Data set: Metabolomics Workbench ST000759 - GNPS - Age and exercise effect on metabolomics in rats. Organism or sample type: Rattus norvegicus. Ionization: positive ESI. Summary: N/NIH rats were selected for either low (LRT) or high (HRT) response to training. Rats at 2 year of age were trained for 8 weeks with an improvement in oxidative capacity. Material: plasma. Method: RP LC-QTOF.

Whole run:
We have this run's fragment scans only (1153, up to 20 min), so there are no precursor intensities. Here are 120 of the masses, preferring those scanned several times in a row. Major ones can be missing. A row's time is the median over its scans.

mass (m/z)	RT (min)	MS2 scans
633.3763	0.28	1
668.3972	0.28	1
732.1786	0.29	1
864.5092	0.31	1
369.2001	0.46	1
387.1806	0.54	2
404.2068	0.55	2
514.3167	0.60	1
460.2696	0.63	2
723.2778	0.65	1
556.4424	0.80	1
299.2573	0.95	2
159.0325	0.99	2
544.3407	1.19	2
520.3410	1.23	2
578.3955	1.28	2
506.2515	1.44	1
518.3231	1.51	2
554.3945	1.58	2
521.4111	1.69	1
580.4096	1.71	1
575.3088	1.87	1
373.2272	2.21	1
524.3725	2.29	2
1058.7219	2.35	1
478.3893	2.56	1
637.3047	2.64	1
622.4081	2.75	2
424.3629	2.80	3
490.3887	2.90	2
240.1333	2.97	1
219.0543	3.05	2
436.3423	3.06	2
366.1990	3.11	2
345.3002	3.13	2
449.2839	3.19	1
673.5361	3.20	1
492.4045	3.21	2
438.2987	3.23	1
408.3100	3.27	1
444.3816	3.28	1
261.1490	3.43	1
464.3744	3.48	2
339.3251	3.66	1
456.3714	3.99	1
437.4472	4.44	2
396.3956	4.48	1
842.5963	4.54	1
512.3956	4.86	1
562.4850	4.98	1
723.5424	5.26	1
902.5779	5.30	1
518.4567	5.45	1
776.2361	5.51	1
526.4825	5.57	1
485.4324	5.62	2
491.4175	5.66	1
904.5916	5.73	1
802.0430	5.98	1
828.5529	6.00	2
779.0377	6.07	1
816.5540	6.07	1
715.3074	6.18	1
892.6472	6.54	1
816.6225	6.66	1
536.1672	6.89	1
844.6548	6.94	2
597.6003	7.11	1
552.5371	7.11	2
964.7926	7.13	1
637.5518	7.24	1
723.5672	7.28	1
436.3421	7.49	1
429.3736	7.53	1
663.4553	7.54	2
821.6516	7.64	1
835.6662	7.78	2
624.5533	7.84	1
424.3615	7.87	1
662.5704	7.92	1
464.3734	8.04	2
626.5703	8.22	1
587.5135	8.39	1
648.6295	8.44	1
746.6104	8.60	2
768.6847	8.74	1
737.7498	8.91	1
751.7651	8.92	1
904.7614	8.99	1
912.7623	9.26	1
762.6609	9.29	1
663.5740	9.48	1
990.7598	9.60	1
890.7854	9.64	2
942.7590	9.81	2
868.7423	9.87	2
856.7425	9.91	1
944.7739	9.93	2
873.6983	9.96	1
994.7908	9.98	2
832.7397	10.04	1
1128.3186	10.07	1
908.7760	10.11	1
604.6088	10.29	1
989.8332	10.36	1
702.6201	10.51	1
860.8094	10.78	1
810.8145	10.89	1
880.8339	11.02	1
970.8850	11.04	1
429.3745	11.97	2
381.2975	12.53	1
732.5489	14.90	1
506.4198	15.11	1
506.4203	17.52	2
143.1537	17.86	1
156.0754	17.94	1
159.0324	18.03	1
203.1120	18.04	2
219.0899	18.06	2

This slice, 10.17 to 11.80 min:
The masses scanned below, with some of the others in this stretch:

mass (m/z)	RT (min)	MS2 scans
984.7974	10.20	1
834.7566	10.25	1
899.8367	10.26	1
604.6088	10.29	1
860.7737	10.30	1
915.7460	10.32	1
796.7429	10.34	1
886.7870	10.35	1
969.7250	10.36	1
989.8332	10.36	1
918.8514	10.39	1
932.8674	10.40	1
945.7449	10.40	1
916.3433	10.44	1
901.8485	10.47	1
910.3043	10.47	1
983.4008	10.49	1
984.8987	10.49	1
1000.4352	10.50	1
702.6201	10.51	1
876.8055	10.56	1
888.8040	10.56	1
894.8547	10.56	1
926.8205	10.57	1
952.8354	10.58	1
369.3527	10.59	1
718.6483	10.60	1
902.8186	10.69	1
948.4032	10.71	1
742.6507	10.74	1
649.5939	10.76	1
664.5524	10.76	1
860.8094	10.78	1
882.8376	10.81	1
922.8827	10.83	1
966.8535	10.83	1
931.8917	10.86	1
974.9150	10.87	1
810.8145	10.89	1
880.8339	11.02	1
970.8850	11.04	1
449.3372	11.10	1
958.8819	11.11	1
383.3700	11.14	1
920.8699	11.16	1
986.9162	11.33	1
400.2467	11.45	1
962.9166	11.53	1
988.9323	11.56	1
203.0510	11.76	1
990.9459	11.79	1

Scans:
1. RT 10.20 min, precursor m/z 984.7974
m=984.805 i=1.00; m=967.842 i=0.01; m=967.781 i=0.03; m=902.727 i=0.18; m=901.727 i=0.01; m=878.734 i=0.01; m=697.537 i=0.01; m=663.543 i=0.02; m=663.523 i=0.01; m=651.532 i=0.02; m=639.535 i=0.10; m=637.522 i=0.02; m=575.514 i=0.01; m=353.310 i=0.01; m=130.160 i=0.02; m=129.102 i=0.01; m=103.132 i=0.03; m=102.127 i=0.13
Best ion formula, uncertain: C64H104NO6+. The selected precursor is its M+2 isotope peak.

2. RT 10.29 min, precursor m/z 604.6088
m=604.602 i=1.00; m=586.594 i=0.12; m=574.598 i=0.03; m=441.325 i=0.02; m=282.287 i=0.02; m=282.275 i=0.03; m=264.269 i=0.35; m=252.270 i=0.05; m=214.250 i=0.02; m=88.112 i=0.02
Mass differences fit H2O to 586.594. Formula candidates: C40H78NO2+ 0.35. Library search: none.

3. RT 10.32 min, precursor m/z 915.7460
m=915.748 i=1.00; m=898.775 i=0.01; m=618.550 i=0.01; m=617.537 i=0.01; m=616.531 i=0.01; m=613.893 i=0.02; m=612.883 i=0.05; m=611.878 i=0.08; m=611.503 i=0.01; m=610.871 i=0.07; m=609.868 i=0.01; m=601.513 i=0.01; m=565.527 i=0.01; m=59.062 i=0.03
Composition C58H100NaO6+; not identified further. This ion alone may not settle the call.

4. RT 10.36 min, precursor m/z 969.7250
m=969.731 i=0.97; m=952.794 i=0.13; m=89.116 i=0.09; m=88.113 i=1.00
Best ion formula, uncertain: C61H102KO6+. This ion alone may not settle the call.

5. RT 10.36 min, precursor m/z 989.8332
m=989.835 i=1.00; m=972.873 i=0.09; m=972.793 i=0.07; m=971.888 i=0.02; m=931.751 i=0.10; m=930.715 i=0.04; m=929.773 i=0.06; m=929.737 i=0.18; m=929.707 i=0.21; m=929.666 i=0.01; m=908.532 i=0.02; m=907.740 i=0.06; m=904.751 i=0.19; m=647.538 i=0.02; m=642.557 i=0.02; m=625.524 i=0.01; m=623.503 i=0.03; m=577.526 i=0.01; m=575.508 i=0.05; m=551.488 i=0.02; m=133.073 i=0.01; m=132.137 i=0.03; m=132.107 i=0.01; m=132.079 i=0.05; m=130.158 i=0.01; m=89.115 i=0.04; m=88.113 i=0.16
Best ion formula, uncertain: C63H109N2O6+. This ion alone may not settle the call.
Peak formulas, by exact mass:
88.113 = C5H14N+
130.158 = C8H20N+
132.137 = C7H18NO+
577.526 = C36H69N2O3+
642.557 = C45H72NO+
904.751 = C62H98NO3+
929.773 = C60H101N2O5+ (loss of C3H8O)
931.751 = C59H99N2O6+ (loss of C4H10)
972.793 = C63H106NO6+ (loss of NH3)
989.835 = C63H109N2O6+ precursor

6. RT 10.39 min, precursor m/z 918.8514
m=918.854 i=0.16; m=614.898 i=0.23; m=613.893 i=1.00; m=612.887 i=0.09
Best ion formula, uncertain: C58H112NO6+. A better scan would help confirm this. Some main peaks are unassigned, so the spectrum may be mixed.

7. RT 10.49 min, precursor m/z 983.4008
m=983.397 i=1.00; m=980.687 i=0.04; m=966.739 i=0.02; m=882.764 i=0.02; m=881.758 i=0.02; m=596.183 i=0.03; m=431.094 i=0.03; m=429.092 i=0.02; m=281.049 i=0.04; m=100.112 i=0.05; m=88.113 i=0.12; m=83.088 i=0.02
Low-mass fragments fit 100.112 C6H14N+, 88.113 C5H14N+. No formula scored well. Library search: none.

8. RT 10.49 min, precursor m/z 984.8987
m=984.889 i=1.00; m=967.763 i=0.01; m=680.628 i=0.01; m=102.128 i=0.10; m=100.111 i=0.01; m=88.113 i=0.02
Best ion formula, uncertain: C63H118NO6+. Class: Glycerolipids.
Peak formulas, by exact mass:
680.628 = C46H82NO2+
984.889 = C63H118NO6+ precursor

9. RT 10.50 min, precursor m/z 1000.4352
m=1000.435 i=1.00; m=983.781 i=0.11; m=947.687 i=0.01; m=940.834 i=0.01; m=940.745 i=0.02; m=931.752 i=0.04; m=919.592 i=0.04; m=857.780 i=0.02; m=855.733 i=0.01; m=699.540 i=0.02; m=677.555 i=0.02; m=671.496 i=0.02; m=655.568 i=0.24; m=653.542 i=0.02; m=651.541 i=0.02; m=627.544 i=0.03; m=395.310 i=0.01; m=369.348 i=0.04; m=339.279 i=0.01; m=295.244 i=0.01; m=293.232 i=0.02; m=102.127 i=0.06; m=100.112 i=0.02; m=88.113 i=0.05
Low-mass fragments fit 102.127 C6H16N+, 100.112 C6H14N+, 88.113 C5H14N+. No formula scored well. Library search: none.

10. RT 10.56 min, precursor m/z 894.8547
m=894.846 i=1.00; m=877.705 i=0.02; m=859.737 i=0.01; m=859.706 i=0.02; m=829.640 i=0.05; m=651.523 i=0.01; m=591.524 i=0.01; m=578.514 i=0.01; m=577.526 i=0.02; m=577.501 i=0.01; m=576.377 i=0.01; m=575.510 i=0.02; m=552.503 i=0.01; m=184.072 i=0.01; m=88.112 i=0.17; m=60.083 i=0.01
Best ion formula, uncertain: C56H112NO6+.

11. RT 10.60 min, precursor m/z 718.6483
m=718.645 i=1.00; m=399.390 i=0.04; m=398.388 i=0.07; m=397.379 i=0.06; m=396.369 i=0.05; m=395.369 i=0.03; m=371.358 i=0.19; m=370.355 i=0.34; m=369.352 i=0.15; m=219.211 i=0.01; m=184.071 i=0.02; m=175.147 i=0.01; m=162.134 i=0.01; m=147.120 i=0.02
Composition C49H84NO2+; not identified further.

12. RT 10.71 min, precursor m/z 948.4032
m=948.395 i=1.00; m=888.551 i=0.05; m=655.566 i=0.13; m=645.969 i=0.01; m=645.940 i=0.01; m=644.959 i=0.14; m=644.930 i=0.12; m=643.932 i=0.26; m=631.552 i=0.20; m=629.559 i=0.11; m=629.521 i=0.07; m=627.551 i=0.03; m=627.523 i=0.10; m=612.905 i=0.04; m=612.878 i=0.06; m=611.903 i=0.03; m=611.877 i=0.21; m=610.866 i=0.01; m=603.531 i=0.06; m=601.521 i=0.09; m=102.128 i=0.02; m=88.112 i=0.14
Low-mass fragments fit 102.128 C6H16N+, 88.112 C5H14N+. No formula scored well. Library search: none.

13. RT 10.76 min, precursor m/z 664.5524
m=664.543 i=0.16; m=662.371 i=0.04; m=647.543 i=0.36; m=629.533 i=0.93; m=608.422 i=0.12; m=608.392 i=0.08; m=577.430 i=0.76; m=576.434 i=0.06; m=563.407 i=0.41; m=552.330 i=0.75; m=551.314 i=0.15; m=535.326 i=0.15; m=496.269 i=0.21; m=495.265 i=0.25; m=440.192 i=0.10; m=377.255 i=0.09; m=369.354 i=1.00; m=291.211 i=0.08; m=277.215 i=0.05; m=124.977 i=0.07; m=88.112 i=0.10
Best ion formula, uncertain: C40H74NO6+.

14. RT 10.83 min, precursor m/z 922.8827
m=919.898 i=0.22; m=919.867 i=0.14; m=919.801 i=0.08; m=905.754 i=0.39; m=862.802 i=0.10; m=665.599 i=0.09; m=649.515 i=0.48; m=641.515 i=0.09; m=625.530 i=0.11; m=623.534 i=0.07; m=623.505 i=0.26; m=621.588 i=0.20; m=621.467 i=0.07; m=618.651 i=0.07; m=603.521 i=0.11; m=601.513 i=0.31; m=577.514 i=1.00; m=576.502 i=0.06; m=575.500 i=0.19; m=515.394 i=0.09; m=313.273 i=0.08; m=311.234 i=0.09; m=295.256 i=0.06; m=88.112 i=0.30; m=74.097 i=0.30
Low-mass fragments fit 88.112 C5H14N+, 74.097 C4H12N+. No formula scored well. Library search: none.

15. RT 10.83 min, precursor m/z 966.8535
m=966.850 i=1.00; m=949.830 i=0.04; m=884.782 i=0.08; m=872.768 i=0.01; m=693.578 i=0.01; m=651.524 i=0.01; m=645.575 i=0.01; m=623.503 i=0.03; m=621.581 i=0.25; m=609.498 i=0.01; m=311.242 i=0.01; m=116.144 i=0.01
Best ion formula, uncertain: C62H112NO6+.
Peak formulas, by exact mass:
621.581 = C40H77O4+
623.503 = C41H67O4+
693.578 = C46H77O4+
872.768 = C55H102NO6+ (loss of C7H10)
884.782 = C60H102NO3+
966.850 = C62H112NO6+ precursor

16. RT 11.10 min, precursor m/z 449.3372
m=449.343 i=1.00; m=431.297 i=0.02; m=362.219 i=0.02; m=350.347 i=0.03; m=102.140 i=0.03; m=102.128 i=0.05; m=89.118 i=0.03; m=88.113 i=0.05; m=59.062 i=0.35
Low-mass fragments fit 102.128 C6H16N+, 88.113 C5H14N+. No formula scored well. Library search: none.

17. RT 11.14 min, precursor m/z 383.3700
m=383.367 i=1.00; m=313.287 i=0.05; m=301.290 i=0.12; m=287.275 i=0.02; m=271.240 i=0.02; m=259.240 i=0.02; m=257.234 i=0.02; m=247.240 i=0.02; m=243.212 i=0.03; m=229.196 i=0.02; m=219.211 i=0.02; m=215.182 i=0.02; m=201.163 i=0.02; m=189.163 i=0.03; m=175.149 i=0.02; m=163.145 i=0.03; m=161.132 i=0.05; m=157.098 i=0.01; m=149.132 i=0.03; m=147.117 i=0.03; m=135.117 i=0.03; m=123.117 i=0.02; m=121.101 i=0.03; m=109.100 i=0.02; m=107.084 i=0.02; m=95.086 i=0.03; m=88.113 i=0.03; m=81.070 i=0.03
Low-mass fragments fit 147.117 C11H15+, 135.117 C10H15+, 123.117 C9H15+, 121.101 C9H13+, 95.086 C7H11+, 88.113 C5H14N+, 81.070 C6H9+. No formula scored well. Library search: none.

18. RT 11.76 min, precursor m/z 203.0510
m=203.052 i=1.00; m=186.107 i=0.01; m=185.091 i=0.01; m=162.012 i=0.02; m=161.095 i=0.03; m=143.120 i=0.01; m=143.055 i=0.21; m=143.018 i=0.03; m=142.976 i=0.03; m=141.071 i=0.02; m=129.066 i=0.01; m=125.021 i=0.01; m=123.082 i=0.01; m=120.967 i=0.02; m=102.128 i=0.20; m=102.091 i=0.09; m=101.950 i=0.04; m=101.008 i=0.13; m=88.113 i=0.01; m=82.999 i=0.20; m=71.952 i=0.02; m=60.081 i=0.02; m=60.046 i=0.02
Low-mass fragments fit 141.071 C11H9+. No formula scored well. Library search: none.

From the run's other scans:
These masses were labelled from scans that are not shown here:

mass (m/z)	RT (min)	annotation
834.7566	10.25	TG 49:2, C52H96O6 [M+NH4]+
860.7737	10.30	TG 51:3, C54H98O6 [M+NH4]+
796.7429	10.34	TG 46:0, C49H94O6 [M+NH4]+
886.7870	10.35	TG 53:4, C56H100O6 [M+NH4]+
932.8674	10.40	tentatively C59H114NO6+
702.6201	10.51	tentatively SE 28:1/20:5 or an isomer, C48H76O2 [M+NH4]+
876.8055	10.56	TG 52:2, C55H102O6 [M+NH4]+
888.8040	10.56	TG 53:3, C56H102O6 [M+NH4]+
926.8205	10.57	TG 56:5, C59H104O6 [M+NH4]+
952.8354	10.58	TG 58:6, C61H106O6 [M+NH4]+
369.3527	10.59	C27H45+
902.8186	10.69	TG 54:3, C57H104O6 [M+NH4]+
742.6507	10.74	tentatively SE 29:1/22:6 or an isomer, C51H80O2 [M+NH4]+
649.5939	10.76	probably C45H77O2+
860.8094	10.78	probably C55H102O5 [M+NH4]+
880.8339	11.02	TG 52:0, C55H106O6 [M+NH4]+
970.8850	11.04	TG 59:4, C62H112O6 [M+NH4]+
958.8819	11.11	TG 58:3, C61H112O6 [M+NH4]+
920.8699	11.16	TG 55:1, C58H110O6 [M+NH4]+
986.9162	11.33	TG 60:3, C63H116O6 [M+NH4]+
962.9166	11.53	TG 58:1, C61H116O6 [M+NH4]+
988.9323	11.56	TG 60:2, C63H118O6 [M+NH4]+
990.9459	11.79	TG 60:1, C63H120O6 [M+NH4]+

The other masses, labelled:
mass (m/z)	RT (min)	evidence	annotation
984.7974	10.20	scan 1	perhaps an isotope peak of C64H104NO6+
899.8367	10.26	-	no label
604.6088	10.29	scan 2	no label
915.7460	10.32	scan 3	probably C58H100NaO6+
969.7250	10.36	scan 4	tentatively C61H102KO6+
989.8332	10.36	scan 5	tentatively C63H109N2O6+
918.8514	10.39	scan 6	tentatively C58H112NO6+ (the spectrum may be mixed)
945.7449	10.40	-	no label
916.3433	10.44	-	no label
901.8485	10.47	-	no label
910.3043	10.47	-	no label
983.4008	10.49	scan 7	no label
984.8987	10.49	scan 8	tentatively C63H118NO6+
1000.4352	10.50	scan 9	no label
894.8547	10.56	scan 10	tentatively C56H112NO6+
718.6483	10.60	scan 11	probably C49H84NO2+
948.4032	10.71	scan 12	no label
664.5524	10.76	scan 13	tentatively C40H74NO6+
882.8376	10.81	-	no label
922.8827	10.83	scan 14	no label
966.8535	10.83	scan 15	tentatively C62H112NO6+
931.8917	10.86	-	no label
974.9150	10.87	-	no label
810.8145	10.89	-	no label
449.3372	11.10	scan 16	no label
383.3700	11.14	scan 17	no label
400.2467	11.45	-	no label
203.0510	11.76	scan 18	no label